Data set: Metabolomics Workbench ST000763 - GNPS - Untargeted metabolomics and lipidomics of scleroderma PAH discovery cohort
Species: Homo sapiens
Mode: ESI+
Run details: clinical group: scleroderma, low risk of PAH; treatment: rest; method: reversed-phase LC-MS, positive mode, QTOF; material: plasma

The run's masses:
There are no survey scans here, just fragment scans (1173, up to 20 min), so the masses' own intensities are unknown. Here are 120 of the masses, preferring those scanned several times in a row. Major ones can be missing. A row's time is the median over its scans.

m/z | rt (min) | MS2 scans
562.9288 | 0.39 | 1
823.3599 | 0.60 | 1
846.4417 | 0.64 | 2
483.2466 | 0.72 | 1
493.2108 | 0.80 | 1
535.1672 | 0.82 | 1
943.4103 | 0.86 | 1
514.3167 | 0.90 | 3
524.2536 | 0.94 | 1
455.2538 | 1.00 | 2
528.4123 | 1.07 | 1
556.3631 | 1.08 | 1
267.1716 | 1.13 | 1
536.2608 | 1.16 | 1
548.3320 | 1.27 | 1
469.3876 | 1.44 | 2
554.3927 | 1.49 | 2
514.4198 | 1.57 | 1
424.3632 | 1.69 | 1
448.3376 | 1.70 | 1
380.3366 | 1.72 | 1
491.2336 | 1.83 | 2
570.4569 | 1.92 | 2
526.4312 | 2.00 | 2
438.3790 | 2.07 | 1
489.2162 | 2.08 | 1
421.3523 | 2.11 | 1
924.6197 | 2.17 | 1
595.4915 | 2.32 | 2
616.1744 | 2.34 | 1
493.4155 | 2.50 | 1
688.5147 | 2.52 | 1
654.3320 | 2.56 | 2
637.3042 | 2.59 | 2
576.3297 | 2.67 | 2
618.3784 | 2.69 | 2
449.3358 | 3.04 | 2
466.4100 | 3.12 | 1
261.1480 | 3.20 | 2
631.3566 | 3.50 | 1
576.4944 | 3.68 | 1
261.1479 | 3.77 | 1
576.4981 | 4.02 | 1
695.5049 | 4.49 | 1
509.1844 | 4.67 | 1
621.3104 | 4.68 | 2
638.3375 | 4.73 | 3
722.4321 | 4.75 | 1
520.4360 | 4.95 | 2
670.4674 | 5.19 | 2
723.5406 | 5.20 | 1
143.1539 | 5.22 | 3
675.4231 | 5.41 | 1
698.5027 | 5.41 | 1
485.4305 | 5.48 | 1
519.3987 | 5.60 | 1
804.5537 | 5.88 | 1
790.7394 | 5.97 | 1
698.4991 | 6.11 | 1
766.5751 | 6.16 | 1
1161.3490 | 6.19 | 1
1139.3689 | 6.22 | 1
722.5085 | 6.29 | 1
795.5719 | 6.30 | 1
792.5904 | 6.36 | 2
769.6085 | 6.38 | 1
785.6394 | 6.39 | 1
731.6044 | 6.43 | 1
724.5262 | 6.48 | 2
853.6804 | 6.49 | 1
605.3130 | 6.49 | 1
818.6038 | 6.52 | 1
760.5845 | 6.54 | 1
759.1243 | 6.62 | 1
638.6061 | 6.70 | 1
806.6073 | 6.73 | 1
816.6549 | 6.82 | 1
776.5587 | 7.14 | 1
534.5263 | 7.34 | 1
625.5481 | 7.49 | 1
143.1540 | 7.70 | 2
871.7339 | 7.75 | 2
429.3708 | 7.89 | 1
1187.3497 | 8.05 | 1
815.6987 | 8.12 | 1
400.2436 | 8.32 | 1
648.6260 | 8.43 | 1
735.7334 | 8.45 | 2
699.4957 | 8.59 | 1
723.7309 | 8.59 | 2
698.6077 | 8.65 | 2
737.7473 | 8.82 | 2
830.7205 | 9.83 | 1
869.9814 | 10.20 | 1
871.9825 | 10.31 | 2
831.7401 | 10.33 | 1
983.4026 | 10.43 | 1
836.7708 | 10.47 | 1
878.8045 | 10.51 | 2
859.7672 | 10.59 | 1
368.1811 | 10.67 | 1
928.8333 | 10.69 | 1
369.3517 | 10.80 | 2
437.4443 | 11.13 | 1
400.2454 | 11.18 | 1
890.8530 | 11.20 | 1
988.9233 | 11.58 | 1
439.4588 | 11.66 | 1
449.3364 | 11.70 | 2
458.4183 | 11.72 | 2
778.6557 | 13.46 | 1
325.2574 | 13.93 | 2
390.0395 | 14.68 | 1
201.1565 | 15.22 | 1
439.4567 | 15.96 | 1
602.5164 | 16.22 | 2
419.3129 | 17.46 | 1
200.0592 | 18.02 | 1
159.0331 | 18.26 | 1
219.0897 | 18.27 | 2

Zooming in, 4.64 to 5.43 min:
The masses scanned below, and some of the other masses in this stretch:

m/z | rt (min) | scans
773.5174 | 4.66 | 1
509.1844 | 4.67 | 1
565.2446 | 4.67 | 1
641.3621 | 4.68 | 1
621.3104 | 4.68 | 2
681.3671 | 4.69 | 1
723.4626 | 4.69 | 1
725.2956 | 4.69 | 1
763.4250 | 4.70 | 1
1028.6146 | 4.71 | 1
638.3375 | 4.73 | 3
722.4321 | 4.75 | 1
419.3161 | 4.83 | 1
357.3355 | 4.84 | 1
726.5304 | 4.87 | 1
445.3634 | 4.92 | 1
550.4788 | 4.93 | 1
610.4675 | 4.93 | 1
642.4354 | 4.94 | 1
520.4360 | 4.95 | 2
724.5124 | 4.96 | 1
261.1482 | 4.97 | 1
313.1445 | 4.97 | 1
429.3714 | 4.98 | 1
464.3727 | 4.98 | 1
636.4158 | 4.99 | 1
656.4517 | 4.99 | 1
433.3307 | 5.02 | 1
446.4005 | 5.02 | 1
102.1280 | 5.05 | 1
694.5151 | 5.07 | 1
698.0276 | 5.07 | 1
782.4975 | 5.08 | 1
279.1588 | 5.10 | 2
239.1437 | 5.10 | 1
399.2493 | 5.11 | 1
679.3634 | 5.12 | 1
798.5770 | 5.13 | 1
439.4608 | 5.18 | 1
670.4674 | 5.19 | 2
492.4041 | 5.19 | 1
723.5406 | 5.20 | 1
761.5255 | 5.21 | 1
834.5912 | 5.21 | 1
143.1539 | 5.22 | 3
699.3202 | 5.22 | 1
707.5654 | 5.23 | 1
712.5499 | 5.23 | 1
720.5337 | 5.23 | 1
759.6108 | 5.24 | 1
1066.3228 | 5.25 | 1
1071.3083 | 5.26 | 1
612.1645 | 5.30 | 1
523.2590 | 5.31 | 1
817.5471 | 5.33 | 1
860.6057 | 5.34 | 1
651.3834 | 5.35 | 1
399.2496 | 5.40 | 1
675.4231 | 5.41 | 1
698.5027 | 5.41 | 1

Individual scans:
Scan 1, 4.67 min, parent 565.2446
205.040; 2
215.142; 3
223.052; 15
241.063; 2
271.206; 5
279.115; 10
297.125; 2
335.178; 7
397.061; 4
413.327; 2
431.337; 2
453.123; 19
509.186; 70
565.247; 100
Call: Best ion formula, uncertain: C29H43O7P2+. (p = 0.58).
Assigned peaks: 565.247 = C29H43O7P2+ precursor; 509.186 = C25H35O7P2+ (loss of C4H8); 453.123 = C21H27O7P2+; 397.061 = C17H19O7P2+; 279.115 = C15H20O3P+; 271.206 = C19H27O+; 223.052 = C11H12O3P+; 215.142 = C15H19O+

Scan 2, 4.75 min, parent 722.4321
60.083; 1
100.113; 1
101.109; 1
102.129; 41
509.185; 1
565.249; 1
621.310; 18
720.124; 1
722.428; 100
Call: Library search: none. Formula candidates: C35H64NO14+ 0.15. By mass alone: 102.129 C6H16N+.

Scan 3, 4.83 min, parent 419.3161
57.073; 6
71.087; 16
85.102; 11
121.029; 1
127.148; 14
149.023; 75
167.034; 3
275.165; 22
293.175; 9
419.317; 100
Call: [M+H]+ of C26H42O4; probably Diisononyl phthalate, CC(C)CCCCCCOC(=O)c1ccccc1C(=O)OCCCCCCC(C)C or a near isomer. (p = 0.76). Class: Benzene and substituted derivatives.
Assigned peaks: 419.317 = C26H43O4+ precursor; 293.175 = C17H25O4+; 275.165 = C17H23O3+; 149.023 = C8H5O3+; 127.148 = C9H19+; 85.102 = C6H13+

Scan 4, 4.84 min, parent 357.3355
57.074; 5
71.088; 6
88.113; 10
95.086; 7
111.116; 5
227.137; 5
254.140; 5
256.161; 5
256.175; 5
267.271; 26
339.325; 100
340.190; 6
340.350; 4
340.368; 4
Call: Ion C22H45O3+, likely [M+H]+ of C22H44O3; structure open. (p = 0.92). Class: Fatty Acyls. A better scan would help confirm this.
Assigned peaks: 339.325 = C22H43O2+ (loss of H2O); 111.116 = C8H15+; 95.086 = C7H11+

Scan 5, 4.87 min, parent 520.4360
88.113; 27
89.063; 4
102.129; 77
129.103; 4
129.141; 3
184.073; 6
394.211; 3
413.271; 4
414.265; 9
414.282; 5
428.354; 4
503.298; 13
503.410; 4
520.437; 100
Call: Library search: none. Formula candidates: C32H58NO4+ 0.56. By mass alone: 102.129 C6H16N+, 88.113 C5H14N+.

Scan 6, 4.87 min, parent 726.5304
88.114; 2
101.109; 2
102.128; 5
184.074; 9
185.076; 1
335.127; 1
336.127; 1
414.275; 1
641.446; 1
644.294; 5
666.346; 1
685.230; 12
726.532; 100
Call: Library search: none. Formula: undetermined. By mass alone: 102.128 C6H16N+, 101.109 C5H13N2+.

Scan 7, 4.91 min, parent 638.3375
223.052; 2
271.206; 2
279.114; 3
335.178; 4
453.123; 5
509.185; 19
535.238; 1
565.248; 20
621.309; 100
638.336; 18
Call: Best ion formula, uncertain: C33H54NO7P2+. (p = 0.59).
Structure candidates for C33H50O7P2 [M+NH4]+, most likely first: CC(C)(C)c1ccc(OP2OCC3(CO2)COP(=O)(Oc2ccc(C(C)(C)C)cc2C(C)(C)C)OC3)c(C(C)(C)C)c1: 0.39; something else: 0.61
Assigned peaks: 638.336 = C33H54NO7P2+ precursor; 621.309 = C33H51O7P2+ (loss of NH3); 565.248 = C29H43O7P2+ (loss of C4H11N); 509.185 = C25H35O7P2+; 453.123 = C21H27O7P2+

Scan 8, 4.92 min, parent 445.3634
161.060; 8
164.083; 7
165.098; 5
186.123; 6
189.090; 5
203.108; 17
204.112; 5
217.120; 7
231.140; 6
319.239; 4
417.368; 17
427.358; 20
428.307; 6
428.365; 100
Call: Best ion formula, uncertain: C29H49O3+. A better scan would help confirm this. (p = 0.76).
Structure candidates for C29H48O3 [M+H]+, most likely first: CCC(CCC(C)C1CCC2=C3C(O)C4OC45CC(O)CCC5(C)C3CCC21C)C(C)C: 0.11; CC(=CCCC(C)CCCC(C)CCC1=C(C)C(=O)C(C)=C(C)C1=O)CCCC(C)(C)O: 0.05; C=C(C)CCCC(C)CCCC(C)CCCC(C)(O)CCC1=C(C)C(=O)C(C)=C(C)C1=O: 0.03; something else: 0.81
Assigned peaks: 428.365 = C29H48O2+•; 427.358 = C29H47O2+ (loss of H2O); 231.140 = C15H19O2+; 203.108 = C13H15O2+; 161.060 = C10H9O2+

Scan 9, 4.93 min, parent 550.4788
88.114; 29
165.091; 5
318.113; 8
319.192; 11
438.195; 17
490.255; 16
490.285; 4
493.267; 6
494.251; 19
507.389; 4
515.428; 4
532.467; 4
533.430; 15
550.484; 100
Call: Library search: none. Formula: undetermined. Losses from the precursor: H2O to 532.467.

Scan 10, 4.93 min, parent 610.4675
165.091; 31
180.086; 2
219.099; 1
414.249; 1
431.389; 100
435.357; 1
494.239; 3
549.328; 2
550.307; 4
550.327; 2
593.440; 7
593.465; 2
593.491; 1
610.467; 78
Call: Tentatively Cc1c(C)c2c(c(C)c1OC1OC(CO)C(O)C(O)C1O)CCC(C)(CCCC(C)CCCC(C)CCCC(C)C)O2 or a related isomer (C35H60O7, [M+NH4]+). (p = 0.68). Class: Prenol lipids.
Assigned peaks: 610.467 = C35H64NO7+ precursor; 593.440 = C35H61O7+ (loss of NH3); 431.389 = C29H51O2+; 165.091 = C10H13O2+

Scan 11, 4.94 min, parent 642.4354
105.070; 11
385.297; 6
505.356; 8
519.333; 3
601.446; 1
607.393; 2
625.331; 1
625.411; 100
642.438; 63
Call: Best ion formula, uncertain: C38H60NO7+. (p = 0.51).
Structure candidates for C38H56O7 [M+NH4]+, most likely first: CCCCCCCCCCCCCCCC(=O)OCC(O)C1OC(c2ccc(C)cc2)OC2COC(c3ccc(C)cc3)OC21 (in silico): 0.10; something else: 0.90
Assigned peaks: 642.438 = C38H60NO7+ precursor; 625.411 = C38H57O7+ (loss of NH3); 385.297 = C22H41O5+; 105.070 = C8H9+

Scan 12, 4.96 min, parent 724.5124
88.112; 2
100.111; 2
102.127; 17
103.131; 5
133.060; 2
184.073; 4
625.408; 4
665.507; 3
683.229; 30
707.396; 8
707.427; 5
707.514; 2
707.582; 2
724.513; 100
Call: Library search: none. Formula: undetermined. By mass alone: 102.127 C6H16N+, 100.111 C6H14N+, 88.112 C5H14N+.

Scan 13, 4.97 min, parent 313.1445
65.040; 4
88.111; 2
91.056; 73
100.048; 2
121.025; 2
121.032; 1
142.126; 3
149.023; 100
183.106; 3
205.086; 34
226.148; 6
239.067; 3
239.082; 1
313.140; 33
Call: [M+H]+ of C19H20O4; probably Benzyl butyl phthalate, CCCCOC(=O)c1ccccc1C(=O)OCc1ccccc1 or a near isomer. (p = 0.77). Class: Benzene and substituted derivatives. A better scan would help confirm this.
Assigned peaks: 205.086 = C12H13O3+; 149.023 = C8H5O3+; 65.040 = C5H5+

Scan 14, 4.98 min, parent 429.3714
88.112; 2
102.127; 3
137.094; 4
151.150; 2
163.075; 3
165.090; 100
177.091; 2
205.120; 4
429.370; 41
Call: Ion C29H49O2+, likely [M+H]+ of C29H48O2; structure open. (p = 0.83). Class: Prenol lipids.
Structure candidates for C29H48O2 [M+H]+, most likely first: Cc1c(C)c2c(c(C)c1O)CCC(C)(C=CCC(C)CCCC(C)CCCC(C)C)O2: 0.19; Cc1c(C)c2c(c(C)c1O)CCC(C)(CCCC(C)CCCC(C)CCC1CC1C)O2: 0.05; C=C(C)C(CCC(C)CCCC(C)C)CCC1(C)CCc2c(C)c(O)c(C)c(C)c2O1: 0.04; CCCCCCCCCCCCCC=CCC1(C)CCc2c(C)c(O)c(C)c(C)c2O1: 0.03; something else: 0.69
Assigned peaks: 429.370 = C29H49O2+ precursor; 165.090 = C10H13O2+

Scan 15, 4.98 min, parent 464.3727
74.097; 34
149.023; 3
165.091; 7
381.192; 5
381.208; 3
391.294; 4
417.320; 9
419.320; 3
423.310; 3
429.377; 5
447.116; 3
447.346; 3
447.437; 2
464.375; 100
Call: Best ion formula, uncertain: C28H50NO4+. (p = 0.79).
Assigned peaks: 464.375 = C28H50NO4+ precursor; 447.346 = C28H47O4+ (loss of NH3); 165.091 = C10H13O2+; 149.023 = C8H5O3+; 74.097 = C4H12N+

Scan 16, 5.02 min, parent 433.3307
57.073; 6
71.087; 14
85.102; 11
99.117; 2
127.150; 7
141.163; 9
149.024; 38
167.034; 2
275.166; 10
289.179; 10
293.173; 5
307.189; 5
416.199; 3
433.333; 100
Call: Ion C27H45O4+, likely [M+H]+ of C27H44O4; structure open. (p = 1.00). Class: Benzene and substituted derivatives.
Assigned peaks: 433.333 = C27H45O4+ precursor; 307.189 = C18H27O4+; 289.179 = C18H25O3+; 275.166 = C17H23O3+; 167.034 = C8H7O4+; 149.024 = C8H5O3+; 141.163 = C10H21+; 99.117 = C7H15+; 85.102 = C6H13+

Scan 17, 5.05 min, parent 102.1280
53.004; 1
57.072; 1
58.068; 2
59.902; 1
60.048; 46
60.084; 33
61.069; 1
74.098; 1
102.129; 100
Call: Best ion formula, uncertain: C6H16N+.

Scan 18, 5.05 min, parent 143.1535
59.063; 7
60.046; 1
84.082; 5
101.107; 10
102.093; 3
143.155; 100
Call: Ion C8H19N2+, likely [M+H]+ of C8H18N2; structure open. (p = 0.87). Class: Organonitrogen compounds.
Structure candidates for C8H18N2 [M+H]+, most likely first: N,N'-di(propan-2-yl)ethene-1,2-diamine, CC(C)NC=CNC(C)C: 0.06; N,N'-di(propan-2-yl)ethanimidamide, CC(=NC(C)C)NC(C)C: 0.06; something else: 0.88
Assigned peaks: 143.155 = C8H19N2+ precursor; 101.107 = C5H13N2+ (loss of C3H6); 84.082 = C5H10N+ (loss of C3H9N)

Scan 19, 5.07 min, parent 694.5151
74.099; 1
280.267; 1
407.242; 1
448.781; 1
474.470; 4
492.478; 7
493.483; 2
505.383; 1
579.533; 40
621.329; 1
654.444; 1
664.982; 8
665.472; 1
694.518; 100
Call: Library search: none. Formula candidates: C40H73NO6P+ 0.27.

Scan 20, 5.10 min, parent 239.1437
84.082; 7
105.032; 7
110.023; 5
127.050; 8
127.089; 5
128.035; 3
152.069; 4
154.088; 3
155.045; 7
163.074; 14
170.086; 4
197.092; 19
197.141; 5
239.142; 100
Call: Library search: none. Formula: undetermined.

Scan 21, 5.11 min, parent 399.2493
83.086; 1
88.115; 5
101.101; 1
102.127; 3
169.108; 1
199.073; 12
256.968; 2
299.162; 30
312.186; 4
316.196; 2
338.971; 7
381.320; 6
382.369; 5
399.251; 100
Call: [M+H]+ of C18H39O7P; probably Tri(butoxyethyl)phosphate, CCCCOCCOP(=O)(OCCOCCCC)OCCOCCCC or a near isomer. (p = 0.90). Class: Organic phosphoric acids and derivatives.
Structure candidates for C18H39O7P [M+H]+, most likely first: Tri(butoxyethyl)phosphate, CCCCOCCOP(=O)(OCCOCCCC)OCCOCCCC: 0.45; something else: 0.55
Assigned peaks: 399.251 = C18H40O7P+ precursor; 312.186 = C17H29O3P+•; 299.162 = C12H28O6P+; 199.073 = C6H16O5P+; 83.086 = C6H11+

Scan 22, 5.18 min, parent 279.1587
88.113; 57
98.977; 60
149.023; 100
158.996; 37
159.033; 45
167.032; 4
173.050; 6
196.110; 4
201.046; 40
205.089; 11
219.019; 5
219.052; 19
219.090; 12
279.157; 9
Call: Likely calcium adduct ion: CaC10H27N2O4+. (p = 0.73)

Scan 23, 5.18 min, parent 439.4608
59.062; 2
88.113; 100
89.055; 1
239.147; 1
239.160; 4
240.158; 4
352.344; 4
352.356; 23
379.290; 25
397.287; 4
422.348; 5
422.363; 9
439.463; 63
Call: Ion C28H59N2O+, likely [M]+ of C28H59N2O; structure open. (p = 0.73).
Structure candidates for C28H59N2O [M]+, most likely first: CCCCCCCCCCCCCCCCCCCCCC(=O)NC[N+](C)(C)CCC (in silico): 0.14; something else: 0.86
Assigned peaks: 439.463 = C28H59N2O+ precursor; 352.356 = C23H46NO+ (loss of C5H13N); 88.113 = C5H14N+

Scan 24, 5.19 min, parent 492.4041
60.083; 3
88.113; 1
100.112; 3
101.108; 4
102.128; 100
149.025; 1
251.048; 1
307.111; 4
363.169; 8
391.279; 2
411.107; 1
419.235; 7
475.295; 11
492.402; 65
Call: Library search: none. Formula candidates: C30H54NO4+ 0.40. By mass alone: 102.128 C6H16N+.

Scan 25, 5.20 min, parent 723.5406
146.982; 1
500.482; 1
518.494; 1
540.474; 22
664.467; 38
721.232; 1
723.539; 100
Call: Ion C39H77N2NaO6P+, likely [M+Na]+ of C39H77N2O6P; structure open. (p = 0.97). Class: Sphingolipids.
Assigned peaks: 723.539 = C39H77N2NaO6P+ precursor; 664.467 = C36H68NNaO6P+ (loss of C3H9N)

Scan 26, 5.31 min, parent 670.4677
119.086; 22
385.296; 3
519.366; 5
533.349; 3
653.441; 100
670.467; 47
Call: Ion C40H64NO7+, likely [M+NH4]+ of C40H60O7; structure open. (p = 0.79).
Assigned peaks: 670.467 = C40H64NO7+ precursor; 653.441 = C40H61O7+ (loss of NH3); 519.366 = C31H51O6+; 119.086 = C9H11+

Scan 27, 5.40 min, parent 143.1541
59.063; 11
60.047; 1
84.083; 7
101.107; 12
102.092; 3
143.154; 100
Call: Ion C8H19N2+, likely [M+H]+ of C8H18N2; structure open.

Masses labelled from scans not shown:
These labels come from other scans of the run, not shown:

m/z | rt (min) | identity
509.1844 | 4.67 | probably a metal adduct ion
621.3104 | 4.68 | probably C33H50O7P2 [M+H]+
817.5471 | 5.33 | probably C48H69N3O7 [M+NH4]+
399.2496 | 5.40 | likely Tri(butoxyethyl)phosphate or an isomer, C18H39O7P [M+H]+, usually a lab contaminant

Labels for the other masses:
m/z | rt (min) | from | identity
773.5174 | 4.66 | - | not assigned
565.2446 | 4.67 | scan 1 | tentatively C29H43O7P2+
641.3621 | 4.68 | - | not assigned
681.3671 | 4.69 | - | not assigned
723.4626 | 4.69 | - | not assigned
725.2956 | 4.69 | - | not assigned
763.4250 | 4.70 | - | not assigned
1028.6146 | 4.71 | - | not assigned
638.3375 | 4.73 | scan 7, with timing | probably [M+NH4]+ of the molecule that gives 621.3104 (C33H50O7P2)
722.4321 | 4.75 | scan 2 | not assigned
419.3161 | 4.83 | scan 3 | likely Diisononyl phthalate or an isomer, C26H42O4 [M+H]+, usually a lab contaminant
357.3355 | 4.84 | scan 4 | probably C22H44O3 [M+H]+
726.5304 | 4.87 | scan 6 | not assigned
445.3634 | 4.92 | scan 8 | tentatively C29H49O3+
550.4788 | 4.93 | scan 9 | not assigned
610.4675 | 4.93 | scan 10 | tentatively Cc1c(C)c2c(c(C)c1OC1OC(CO)C(O)C(O)C1O)CCC(C)(CCCC(C)CCCC(C)CCCC(C)C)O2 or an isomer, C35H60O7 [M+NH4]+
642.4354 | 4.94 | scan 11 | tentatively C38H60NO7+
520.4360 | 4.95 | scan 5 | not assigned
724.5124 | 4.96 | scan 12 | not assigned
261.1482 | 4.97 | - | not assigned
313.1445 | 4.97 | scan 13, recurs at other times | likely Benzyl butyl phthalate or an isomer, C19H20O4 [M+H]+, usually a lab contaminant (perhaps background, or a peak's tail)
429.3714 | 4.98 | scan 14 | probably C29H48O2 [M+H]+
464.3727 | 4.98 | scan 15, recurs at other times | tentatively C28H50NO4+ (perhaps background, or a peak's tail)
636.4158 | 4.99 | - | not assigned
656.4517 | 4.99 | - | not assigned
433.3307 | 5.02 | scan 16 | probably C27H44O4 [M+H]+
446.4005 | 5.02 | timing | probably [M+NH4]+ of the molecule that gives 429.3714 (C29H48O2)
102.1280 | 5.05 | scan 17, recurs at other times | tentatively C6H16N+ (perhaps background, or a peak's tail)
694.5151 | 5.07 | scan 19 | not assigned
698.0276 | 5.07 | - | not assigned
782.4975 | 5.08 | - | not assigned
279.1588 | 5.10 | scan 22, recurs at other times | probably a calcium adduct ion (perhaps background, or a peak's tail)
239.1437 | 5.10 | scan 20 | not assigned
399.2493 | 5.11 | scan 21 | likely Tri(butoxyethyl)phosphate or an isomer, C18H39O7P [M+H]+, usually a lab contaminant
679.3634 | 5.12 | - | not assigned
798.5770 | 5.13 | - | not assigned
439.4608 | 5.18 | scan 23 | probably C28H59N2O [M]+
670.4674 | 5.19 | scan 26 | probably C40H60O7 [M+NH4]+
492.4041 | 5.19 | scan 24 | not assigned
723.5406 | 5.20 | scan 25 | probably C39H77N2O6P [M+Na]+
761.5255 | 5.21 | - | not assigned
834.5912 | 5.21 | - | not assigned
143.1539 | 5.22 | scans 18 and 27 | probably C8H18N2 [M+H]+
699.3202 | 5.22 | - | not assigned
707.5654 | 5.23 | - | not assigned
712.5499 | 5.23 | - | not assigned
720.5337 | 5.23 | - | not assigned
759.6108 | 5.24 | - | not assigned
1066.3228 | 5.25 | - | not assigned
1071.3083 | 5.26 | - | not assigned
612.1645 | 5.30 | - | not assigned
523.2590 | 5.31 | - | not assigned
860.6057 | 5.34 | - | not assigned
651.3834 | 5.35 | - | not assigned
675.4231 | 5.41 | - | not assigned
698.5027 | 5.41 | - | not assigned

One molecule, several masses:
- At 4.68 min, 2 masses probably come from one molecule, C33H50O7P2: 621.3104 [M+H]+ and 638.3375 [M+NH4]+.
- At 4.98 min, 2 masses probably come from one molecule, C29H48O2: 429.3714 [M+H]+ and 446.4005 [M+NH4]+.